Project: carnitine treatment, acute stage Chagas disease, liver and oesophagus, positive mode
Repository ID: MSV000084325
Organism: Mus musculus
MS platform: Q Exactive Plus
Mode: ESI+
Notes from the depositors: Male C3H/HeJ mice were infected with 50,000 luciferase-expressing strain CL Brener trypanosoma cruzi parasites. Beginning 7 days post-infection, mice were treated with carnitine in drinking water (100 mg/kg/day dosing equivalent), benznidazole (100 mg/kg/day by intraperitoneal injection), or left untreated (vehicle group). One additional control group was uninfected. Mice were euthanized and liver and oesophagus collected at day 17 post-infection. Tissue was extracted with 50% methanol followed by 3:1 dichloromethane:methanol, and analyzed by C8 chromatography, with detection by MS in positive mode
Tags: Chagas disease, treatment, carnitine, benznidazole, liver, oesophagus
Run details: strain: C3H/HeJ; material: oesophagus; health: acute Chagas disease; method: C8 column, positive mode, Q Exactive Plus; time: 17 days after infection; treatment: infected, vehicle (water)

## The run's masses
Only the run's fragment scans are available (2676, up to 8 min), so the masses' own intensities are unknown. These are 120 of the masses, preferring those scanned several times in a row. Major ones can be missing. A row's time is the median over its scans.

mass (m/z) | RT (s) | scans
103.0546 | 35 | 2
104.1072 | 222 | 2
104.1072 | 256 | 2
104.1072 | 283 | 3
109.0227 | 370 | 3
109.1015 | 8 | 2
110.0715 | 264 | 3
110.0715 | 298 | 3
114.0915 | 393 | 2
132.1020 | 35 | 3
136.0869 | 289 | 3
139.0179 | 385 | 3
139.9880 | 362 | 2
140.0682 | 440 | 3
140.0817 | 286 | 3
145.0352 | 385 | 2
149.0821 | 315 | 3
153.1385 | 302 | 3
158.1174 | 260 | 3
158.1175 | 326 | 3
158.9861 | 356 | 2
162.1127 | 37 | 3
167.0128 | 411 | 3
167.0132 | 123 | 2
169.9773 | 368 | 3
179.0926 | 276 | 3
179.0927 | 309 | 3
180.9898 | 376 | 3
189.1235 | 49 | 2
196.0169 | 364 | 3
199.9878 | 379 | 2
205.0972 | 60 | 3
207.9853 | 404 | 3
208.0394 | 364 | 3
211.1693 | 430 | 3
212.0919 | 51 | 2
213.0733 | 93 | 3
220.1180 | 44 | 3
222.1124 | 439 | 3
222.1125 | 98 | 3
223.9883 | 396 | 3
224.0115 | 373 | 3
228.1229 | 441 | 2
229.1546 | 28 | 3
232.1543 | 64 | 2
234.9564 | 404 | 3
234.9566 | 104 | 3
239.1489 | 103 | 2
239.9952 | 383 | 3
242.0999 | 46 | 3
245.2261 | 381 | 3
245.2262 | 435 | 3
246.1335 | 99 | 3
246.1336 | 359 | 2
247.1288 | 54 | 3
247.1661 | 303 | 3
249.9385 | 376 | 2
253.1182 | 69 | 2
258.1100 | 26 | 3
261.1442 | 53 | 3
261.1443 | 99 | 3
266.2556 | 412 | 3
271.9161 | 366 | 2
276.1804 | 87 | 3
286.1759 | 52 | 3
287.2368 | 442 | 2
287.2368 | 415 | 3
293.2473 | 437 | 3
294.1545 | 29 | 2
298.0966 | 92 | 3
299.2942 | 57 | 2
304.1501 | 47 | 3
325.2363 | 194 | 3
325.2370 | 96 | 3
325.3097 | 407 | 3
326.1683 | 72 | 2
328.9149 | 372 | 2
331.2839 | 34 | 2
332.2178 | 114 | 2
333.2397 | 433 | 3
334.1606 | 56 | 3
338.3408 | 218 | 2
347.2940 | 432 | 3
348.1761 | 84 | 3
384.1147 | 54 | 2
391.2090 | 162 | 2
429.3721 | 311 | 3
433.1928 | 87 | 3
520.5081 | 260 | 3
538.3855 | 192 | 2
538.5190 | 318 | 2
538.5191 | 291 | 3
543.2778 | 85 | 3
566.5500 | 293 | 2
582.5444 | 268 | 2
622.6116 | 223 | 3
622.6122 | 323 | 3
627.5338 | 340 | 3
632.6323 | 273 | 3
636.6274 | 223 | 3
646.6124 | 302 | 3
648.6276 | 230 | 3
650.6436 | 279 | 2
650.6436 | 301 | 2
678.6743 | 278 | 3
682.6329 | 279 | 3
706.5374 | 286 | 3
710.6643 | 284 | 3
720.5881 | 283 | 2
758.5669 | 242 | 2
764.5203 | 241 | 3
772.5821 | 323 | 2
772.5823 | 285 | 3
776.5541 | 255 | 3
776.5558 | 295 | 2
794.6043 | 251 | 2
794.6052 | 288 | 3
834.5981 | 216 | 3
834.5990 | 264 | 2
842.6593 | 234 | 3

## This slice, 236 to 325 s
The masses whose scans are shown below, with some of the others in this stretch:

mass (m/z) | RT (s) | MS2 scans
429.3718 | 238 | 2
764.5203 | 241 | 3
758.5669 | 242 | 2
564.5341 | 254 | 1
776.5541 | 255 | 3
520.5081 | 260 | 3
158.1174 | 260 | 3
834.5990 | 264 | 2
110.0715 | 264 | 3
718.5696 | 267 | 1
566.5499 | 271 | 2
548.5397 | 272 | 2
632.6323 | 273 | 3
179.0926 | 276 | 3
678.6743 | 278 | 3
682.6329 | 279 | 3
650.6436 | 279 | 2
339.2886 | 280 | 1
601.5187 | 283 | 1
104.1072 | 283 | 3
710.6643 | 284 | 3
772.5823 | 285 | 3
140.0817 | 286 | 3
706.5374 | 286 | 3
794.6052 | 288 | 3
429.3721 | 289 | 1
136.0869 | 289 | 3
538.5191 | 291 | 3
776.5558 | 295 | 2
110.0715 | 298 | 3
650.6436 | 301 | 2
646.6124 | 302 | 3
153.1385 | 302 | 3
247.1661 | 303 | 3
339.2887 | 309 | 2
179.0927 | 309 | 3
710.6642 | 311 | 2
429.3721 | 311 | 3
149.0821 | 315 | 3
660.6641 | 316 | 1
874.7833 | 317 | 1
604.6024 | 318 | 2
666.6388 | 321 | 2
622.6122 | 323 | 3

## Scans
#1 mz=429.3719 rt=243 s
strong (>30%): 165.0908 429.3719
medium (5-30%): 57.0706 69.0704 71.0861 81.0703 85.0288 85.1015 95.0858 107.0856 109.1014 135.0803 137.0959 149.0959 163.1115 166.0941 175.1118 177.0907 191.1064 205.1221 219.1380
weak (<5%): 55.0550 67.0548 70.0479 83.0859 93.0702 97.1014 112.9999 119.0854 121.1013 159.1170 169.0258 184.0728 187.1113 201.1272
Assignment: Composition C29H49O2+; not identified further. Confidence 0.99. Likely class: Prenol lipids.
Annotated peaks: m/z 429.3719 C29H49O2+ (precursor); m/z 219.1380 C14H19O2+; m/z 205.1221 C13H17O2+; m/z 201.1272 C14H17O+; m/z 191.1064 C12H15O2+; m/z 177.0907 C11H13O2+; m/z 175.1118 C12H15O+; m/z 165.0908 C10H13O2+; m/z 163.1115 C11H15O+; m/z 159.1170 C12H15+; m/z 149.0959 C10H13O+; m/z 137.0959 C9H13O+; m/z 135.0803 C9H11O+; m/z 121.1013 C9H13+; m/z 119.0854 C9H11+; m/z 109.1014 C8H13+; m/z 107.0856 C8H11+; m/z 95.0858 C7H11+; m/z 85.1015 C6H13+; m/z 85.0288 C4H5O2+; m/z 81.0703 C6H9+; m/z 71.0861 C5H11+; m/z 69.0704 C5H9+; m/z 67.0548 C5H7+; m/z 57.0706 C4H9+; m/z 55.0550 C4H7+

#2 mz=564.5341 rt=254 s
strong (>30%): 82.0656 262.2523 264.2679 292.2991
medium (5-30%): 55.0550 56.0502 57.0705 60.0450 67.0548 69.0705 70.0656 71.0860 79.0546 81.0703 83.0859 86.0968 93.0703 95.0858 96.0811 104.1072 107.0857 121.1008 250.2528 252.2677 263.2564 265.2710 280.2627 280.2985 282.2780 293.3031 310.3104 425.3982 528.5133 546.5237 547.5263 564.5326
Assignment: Cer 36:2;O2, C36H69NO3, [M+H]+; ceramide by its class-specific fragments.
Annotated peaks: m/z 564.5326 C36H70NO3+ (precursor); m/z 546.5237 C36H68NO2+ loss of H2O; m/z 528.5133 C36H66NO+ loss of 2 H2O; m/z 425.3982 C27H53O3+; m/z 310.3104 C20H40NO+; m/z 292.2991 C20H38N+; m/z 280.2627 C18H34NO+; m/z 264.2679 C18H34N+; m/z 262.2523 C18H32N+; m/z 252.2677 C17H34N+; m/z 250.2528 C17H32N+; m/z 121.1008 C9H13+; m/z 107.0857 C8H11+; m/z 96.0811 C6H10N+; m/z 95.0858 C7H11+; m/z 93.0703 C7H9+; m/z 83.0859 C6H11+; m/z 82.0656 C5H8N+; m/z 81.0703 C6H9+; m/z 79.0546 C6H7+; m/z 71.0860 C5H11+; m/z 70.0656 C4H8N+; m/z 69.0705 C5H9+; m/z 67.0548 C5H7+; m/z 60.0450 C2H6NO+; m/z 57.0705 C4H9+; m/z 56.0502 C3H6N+; m/z 55.0550 C4H7+

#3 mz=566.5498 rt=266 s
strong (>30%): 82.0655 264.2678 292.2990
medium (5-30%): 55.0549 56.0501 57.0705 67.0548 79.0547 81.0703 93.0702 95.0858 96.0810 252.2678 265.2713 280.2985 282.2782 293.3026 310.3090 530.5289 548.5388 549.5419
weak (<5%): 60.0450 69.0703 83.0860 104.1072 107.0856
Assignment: Lipid: Cer 36:1;O2 (C36H71NO3, [M+H]+).
Annotated peaks: m/z 548.5388 C36H70NO2+ loss of H2O; m/z 530.5289 C36H68NO+ loss of 2 H2O; m/z 292.2990 C20H38N+; m/z 282.2782 C18H36NO+; m/z 264.2678 C18H34N+; m/z 252.2678 C17H34N+; m/z 96.0810 C6H10N+; m/z 95.0858 C7H11+; m/z 93.0702 C7H9+; m/z 82.0655 C5H8N+; m/z 81.0703 C6H9+; m/z 79.0547 C6H7+; m/z 69.0703 C5H9+; m/z 67.0548 C5H7+; m/z 57.0705 C4H9+; m/z 56.0501 C3H6N+; m/z 55.0549 C4H7+

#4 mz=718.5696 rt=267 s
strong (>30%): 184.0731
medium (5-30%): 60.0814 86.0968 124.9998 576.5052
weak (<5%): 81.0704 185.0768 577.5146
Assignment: ether phosphatidylcholine; PC O-32:1; C40H80NO7P; [M+H]+.
Annotated peaks: m/z 184.0731 C5H15NO4P+; m/z 124.9998 C2H6O4P+; m/z 86.0968 C5H12N+; m/z 60.0814 C3H10N+

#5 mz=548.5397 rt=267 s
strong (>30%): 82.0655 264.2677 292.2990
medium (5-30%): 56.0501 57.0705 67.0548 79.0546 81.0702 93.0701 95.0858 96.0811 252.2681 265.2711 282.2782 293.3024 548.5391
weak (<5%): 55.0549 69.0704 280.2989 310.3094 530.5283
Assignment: Comes out with scan 3, and the two masses fit one molecule, C36H71NO3, as [M+H]+ there and [M+H-H2O]+ here. That would make the ion C36H70NO2+.
Annotated peaks: m/z 548.5391 C36H70NO2+ (precursor); m/z 310.3094 C20H40NO+; m/z 292.2990 C20H38N+; m/z 282.2782 C18H36NO+; m/z 264.2677 C18H34N+; m/z 252.2681 C17H34N+; m/z 96.0811 C6H10N+; m/z 95.0858 C7H11+; m/z 93.0701 C7H9+; m/z 82.0655 C5H8N+; m/z 81.0702 C6H9+; m/z 79.0546 C6H7+; m/z 69.0704 C5H9+; m/z 67.0548 C5H7+; m/z 57.0705 C4H9+; m/z 56.0501 C3H6N+; m/z 55.0549 C4H7+

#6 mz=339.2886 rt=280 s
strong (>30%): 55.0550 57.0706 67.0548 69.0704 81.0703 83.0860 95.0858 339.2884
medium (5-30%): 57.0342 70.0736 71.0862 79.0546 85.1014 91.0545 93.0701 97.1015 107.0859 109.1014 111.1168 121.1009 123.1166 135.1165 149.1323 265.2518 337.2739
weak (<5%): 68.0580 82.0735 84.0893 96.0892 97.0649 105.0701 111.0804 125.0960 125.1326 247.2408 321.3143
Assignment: Ion C21H39O3+, likely [M+H-H2O]+ of C21H40O4; structure open. Confidence 0.97.
Annotated peaks: m/z 339.2884 C21H39O3+ (precursor); m/z 265.2518 C18H33O+ loss of C3H6O2; m/z 149.1323 C11H17+; m/z 135.1165 C10H15+; m/z 125.1326 C9H17+; m/z 125.0960 C8H13O+; m/z 123.1166 C9H15+; m/z 121.1009 C9H13+; m/z 111.1168 C8H15+; m/z 111.0804 C7H11O+; m/z 109.1014 C8H13+; m/z 107.0859 C8H11+; m/z 105.0701 C8H9+; m/z 97.1015 C7H13+; m/z 97.0649 C6H9O+; m/z 95.0858 C7H11+; m/z 93.0701 C7H9+; m/z 91.0545 C7H7+; m/z 85.1014 C6H13+; m/z 83.0860 C6H11+; m/z 81.0703 C6H9+; m/z 79.0546 C6H7+; m/z 71.0862 C5H11+; m/z 69.0704 C5H9+; m/z 67.0548 C5H7+; m/z 57.0706 C4H9+; m/z 57.0342 C3H5O+; m/z 55.0550 C4H7+

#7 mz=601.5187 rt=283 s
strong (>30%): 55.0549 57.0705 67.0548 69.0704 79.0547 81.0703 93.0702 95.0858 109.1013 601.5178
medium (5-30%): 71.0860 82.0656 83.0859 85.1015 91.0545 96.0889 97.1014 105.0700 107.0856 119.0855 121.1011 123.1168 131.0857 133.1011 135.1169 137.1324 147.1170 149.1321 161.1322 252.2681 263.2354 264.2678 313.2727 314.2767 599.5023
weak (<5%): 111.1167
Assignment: Ion C39H69O4+, likely [M+H-H2O]+ of C39H70O5; structure open. Confidence 0.90. Likely class: Glycerolipids.
Annotated peaks: m/z 601.5178 C39H69O4+ (precursor); m/z 313.2727 C19H37O3+; m/z 161.1322 C12H17+; m/z 149.1321 C11H17+; m/z 147.1170 C11H15+; m/z 137.1324 C10H17+; m/z 135.1169 C10H15+; m/z 133.1011 C10H13+; m/z 131.0857 C10H11+; m/z 123.1168 C9H15+; m/z 121.1011 C9H13+; m/z 119.0855 C9H11+; m/z 111.1167 C8H15+; m/z 109.1013 C8H13+; m/z 107.0856 C8H11+; m/z 105.0700 C8H9+; m/z 97.1014 C7H13+; m/z 95.0858 C7H11+; m/z 93.0702 C7H9+; m/z 91.0545 C7H7+; m/z 85.1015 C6H13+; m/z 83.0859 C6H11+; m/z 81.0703 C6H9+; m/z 79.0547 C6H7+; m/z 71.0860 C5H11+; m/z 69.0704 C5H9+; m/z 67.0548 C5H7+; m/z 57.0705 C4H9+; m/z 55.0549 C4H7+

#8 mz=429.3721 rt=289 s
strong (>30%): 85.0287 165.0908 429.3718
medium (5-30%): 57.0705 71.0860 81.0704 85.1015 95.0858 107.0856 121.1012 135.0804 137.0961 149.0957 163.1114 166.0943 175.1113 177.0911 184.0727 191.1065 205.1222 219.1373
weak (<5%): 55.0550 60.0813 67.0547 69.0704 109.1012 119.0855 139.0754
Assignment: Composition C29H49O2+; not identified further. Confidence 0.98. Likely class: Prenol lipids.
Ranked candidates for C29H48O2 [M+H]+: 0.26 Cc1c(C)c2c(c(C)c1O)CCC(C)(C=CCC(C)CCCC(C)CCCC(C)C)O2; 0.74 other
Annotated peaks: m/z 429.3718 C29H49O2+ (precursor); m/z 219.1373 C14H19O2+; m/z 205.1222 C13H17O2+; m/z 191.1065 C12H15O2+; m/z 177.0911 C11H13O2+; m/z 175.1113 C12H15O+; m/z 165.0908 C10H13O2+; m/z 163.1114 C11H15O+; m/z 149.0957 C10H13O+; m/z 137.0961 C9H13O+; m/z 135.0804 C9H11O+; m/z 121.1012 C9H13+; m/z 109.1012 C8H13+; m/z 107.0856 C8H11+; m/z 95.0858 C7H11+; m/z 85.1015 C6H13+; m/z 85.0287 C4H5O2+; m/z 81.0704 C6H9+; m/z 71.0860 C5H11+; m/z 69.0704 C5H9+; m/z 67.0547 C5H7+; m/z 57.0705 C4H9+

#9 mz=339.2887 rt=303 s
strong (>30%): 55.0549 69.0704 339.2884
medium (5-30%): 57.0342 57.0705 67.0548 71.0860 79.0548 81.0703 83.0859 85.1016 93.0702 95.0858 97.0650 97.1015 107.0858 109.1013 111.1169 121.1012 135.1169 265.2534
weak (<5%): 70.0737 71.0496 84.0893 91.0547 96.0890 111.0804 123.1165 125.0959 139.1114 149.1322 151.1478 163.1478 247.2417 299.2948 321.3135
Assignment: Ion C21H39O3+, likely [M+H-H2O]+ of C21H40O4; structure open. Confidence 0.95. Likely class: Glycerolipids.
Annotated peaks: m/z 339.2884 C21H39O3+ (precursor); m/z 265.2534 C18H33O+ loss of C3H6O2; m/z 247.2417 C18H31+ loss of C3H8O3; m/z 163.1478 C12H19+; m/z 149.1322 C11H17+; m/z 139.1114 C9H15O+; m/z 135.1169 C10H15+; m/z 125.0959 C8H13O+; m/z 123.1165 C9H15+; m/z 121.1012 C9H13+; m/z 111.1169 C8H15+; m/z 111.0804 C7H11O+; m/z 109.1013 C8H13+; m/z 107.0858 C8H11+; m/z 97.1015 C7H13+; m/z 97.0650 C6H9O+; m/z 95.0858 C7H11+; m/z 93.0702 C7H9+; m/z 85.1016 C6H13+; m/z 83.0859 C6H11+; m/z 81.0703 C6H9+; m/z 79.0548 C6H7+; m/z 71.0860 C5H11+; m/z 71.0496 C4H7O+; m/z 69.0704 C5H9+; m/z 67.0548 C5H7+; m/z 57.0705 C4H9+; m/z 57.0342 C3H5O+; m/z 55.0549 C4H7+

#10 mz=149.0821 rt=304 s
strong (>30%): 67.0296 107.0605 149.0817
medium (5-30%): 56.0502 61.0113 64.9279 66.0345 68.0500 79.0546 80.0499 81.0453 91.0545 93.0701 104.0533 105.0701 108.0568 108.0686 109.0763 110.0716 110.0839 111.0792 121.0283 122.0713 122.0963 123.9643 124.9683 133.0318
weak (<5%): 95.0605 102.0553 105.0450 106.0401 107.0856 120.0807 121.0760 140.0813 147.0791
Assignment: Composition C7H9N4+; not identified further. Confidence 0.97.
Annotated peaks: m/z 149.0817 C7H9N4+ (precursor); m/z 122.0713 C6H8N3+ loss of HCN; m/z 110.0716 C5H8N3+ loss of C2HN; m/z 109.0763 C6H9N2+ loss of CN2; m/z 108.0686 C6H8N2+•; m/z 107.0605 C6H7N2+ loss of CH2N2; m/z 106.0401 C5H4N3+ loss of C2H5N; m/z 95.0605 C5H7N2+ loss of C2H2N2; m/z 81.0453 C4H5N2+ loss of C3H4N2; m/z 80.0499 C5H6N+ loss of C2H3N3; m/z 68.0500 C4H6N+ loss of C3H3N3; m/z 67.0296 C3H3N2+ loss of C4H6N2; m/z 66.0345 C4H4N+ loss of C3H5N3; m/z 56.0502 C3H6N+ loss of C4H3N3

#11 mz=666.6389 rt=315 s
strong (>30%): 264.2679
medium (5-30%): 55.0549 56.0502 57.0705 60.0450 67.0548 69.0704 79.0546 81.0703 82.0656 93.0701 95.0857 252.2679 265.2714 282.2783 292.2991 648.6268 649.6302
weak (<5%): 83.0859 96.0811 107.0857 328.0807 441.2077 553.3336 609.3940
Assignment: Ion C42H84NO4+, likely [M+H]+ of C42H83NO4; structure open. Confidence 0.97. Likely class: Sphingolipids.
Annotated peaks: m/z 648.6268 C42H82NO3+ loss of H2O; m/z 292.2991 C20H38N+; m/z 282.2783 C18H36NO+; m/z 264.2679 C18H34N+; m/z 252.2679 C17H34N+; m/z 96.0811 C6H10N+; m/z 95.0857 C7H11+; m/z 93.0701 C7H9+; m/z 83.0859 C6H11+; m/z 82.0656 C5H8N+; m/z 81.0703 C6H9+; m/z 79.0546 C6H7+; m/z 69.0704 C5H9+; m/z 67.0548 C5H7+; m/z 60.0450 C2H6NO+; m/z 57.0705 C4H9+; m/z 56.0502 C3H6N+; m/z 55.0549 C4H7+

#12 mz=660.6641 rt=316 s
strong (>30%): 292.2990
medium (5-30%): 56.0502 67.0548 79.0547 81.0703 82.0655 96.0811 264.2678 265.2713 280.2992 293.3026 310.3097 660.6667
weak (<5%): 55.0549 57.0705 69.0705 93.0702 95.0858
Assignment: Composition C44H86NO2+; not identified further. Confidence 0.99. Likely class: Sphingolipids.
Annotated peaks: m/z 660.6667 C44H86NO2+ (precursor); m/z 310.3097 C20H40NO+; m/z 292.2990 C20H38N+; m/z 280.2992 C19H38N+; m/z 264.2678 C18H34N+; m/z 96.0811 C6H10N+; m/z 95.0858 C7H11+; m/z 93.0702 C7H9+; m/z 82.0655 C5H8N+; m/z 81.0703 C6H9+; m/z 79.0547 C6H7+; m/z 67.0548 C5H7+; m/z 57.0705 C4H9+; m/z 56.0502 C3H6N+

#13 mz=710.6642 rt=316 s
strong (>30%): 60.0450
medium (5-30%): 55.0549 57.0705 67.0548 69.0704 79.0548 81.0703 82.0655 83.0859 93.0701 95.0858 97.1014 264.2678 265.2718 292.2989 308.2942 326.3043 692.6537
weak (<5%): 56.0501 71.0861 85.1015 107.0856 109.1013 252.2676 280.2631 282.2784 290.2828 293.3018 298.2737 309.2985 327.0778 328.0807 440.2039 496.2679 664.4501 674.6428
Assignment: Composition C44H88NO5+; not identified further. Confidence 0.99.
Annotated peaks: m/z 692.6537 C44H86NO4+ loss of H2O; m/z 674.6428 C44H84NO3+ loss of 2 H2O; m/z 326.3043 C20H40NO2+; m/z 308.2942 C20H38NO+; m/z 292.2989 C20H38N+; m/z 282.2784 C18H36NO+; m/z 280.2631 C18H34NO+; m/z 264.2678 C18H34N+; m/z 109.1013 C8H13+; m/z 107.0856 C8H11+; m/z 97.1014 C7H13+; m/z 95.0858 C7H11+; m/z 93.0701 C7H9+; m/z 83.0859 C6H11+; m/z 82.0655 C5H8N+; m/z 81.0703 C6H9+; m/z 79.0548 C6H7+; m/z 71.0861 C5H11+; m/z 69.0704 C5H9+; m/z 67.0548 C5H7+; m/z 60.0450 C2H6NO+; m/z 57.0705 C4H9+; m/z 56.0501 C3H6N+; m/z 55.0549 C4H7+

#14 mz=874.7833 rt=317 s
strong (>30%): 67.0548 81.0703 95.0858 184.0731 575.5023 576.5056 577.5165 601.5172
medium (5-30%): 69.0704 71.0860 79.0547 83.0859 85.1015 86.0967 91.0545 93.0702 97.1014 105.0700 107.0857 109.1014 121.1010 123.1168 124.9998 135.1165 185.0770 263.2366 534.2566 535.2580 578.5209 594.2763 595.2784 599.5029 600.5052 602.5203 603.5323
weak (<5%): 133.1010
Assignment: Formula only (level 4): ion C55H104NO6+; adduct uncertain.
Annotated peaks: m/z 601.5172 C39H69O4+; m/z 575.5023 C37H67O4+; m/z 263.2366 C18H31O+; m/z 135.1165 C10H15+; m/z 133.1010 C10H13+; m/z 123.1168 C9H15+; m/z 121.1010 C9H13+; m/z 109.1014 C8H13+; m/z 107.0857 C8H11+; m/z 105.0700 C8H9+; m/z 97.1014 C7H13+; m/z 95.0858 C7H11+; m/z 93.0702 C7H9+; m/z 91.0545 C7H7+; m/z 86.0967 C5H12N+; m/z 85.1015 C6H13+; m/z 83.0859 C6H11+; m/z 81.0703 C6H9+; m/z 79.0547 C6H7+; m/z 71.0860 C5H11+; m/z 69.0704 C5H9+; m/z 67.0548 C5H7+

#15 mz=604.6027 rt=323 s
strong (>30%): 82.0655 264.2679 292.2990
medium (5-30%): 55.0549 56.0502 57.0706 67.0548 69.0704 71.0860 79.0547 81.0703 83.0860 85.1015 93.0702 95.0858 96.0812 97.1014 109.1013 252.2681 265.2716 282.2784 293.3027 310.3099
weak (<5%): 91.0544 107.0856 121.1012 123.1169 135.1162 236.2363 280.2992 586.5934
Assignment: Composition C40H78NO2+; not identified further. Confidence 0.99. Likely class: Sphingolipids.
Annotated peaks: m/z 310.3099 C20H40NO+; m/z 292.2990 C20H38N+; m/z 282.2784 C18H36NO+; m/z 280.2992 C19H38N+; m/z 264.2679 C18H34N+; m/z 252.2681 C17H34N+; m/z 121.1012 C9H13+; m/z 109.1013 C8H13+; m/z 107.0856 C8H11+; m/z 97.1014 C7H13+; m/z 96.0812 C6H10N+; m/z 95.0858 C7H11+; m/z 93.0702 C7H9+; m/z 91.0544 C7H7+; m/z 85.1015 C6H13+; m/z 83.0860 C6H11+; m/z 82.0655 C5H8N+; m/z 81.0703 C6H9+; m/z 79.0547 C6H7+; m/z 71.0860 C5H11+; m/z 69.0704 C5H9+; m/z 67.0548 C5H7+; m/z 57.0706 C4H9+; m/z 56.0502 C3H6N+; m/z 55.0549 C4H7+

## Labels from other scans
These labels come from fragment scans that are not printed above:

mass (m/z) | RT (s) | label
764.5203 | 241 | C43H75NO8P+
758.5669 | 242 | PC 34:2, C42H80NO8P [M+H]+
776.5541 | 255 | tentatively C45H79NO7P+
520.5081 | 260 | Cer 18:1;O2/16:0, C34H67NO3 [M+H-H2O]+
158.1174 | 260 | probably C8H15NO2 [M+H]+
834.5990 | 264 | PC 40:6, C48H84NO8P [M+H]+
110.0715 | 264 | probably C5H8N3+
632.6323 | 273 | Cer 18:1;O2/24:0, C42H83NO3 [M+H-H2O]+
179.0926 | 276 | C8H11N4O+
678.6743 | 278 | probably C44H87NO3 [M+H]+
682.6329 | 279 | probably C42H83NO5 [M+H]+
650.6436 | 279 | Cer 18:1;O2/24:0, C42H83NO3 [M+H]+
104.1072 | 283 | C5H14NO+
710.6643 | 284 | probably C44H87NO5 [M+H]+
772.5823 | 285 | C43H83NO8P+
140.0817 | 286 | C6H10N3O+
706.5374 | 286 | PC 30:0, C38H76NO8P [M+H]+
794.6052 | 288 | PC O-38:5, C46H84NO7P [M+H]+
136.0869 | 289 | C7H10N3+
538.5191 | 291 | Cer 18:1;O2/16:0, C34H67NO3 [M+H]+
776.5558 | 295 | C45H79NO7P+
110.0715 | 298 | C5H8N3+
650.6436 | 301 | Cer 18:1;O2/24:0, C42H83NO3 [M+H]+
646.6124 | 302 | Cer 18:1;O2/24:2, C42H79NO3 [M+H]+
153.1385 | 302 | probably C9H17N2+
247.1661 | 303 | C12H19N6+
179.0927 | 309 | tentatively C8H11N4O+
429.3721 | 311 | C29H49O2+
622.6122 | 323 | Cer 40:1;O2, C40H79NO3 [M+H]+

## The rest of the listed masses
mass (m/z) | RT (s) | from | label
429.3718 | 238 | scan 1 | C29H49O2+
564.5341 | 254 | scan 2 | Cer 36:2;O2, C36H69NO3 [M+H]+
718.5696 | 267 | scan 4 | PC O-32:1, C40H80NO7P [M+H]+
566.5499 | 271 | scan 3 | Cer 36:1;O2, C36H71NO3 [M+H]+
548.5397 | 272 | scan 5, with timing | probably [M+H-H2O]+ of the molecule that gives 566.5499 (Cer 36:1;O2)
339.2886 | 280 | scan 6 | probably C21H40O4 [M+H-H2O]+
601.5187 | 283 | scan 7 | probably C39H70O5 [M+H-H2O]+
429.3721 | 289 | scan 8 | C29H49O2+
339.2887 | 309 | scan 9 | probably C21H40O4 [M+H-H2O]+
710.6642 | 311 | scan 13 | C44H88NO5+
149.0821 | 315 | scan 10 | C7H9N4+
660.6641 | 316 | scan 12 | C44H86NO2+
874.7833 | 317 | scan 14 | C55H104NO6+
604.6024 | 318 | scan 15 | C40H78NO2+
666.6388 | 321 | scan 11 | probably C42H83NO4 [M+H]+

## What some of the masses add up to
- At 271 s, 2 masses probably come from one molecule, Cer 36:1;O2 (C36H71NO3): 566.5499 [M+H]+ and 548.5397 [M+H-H2O]+.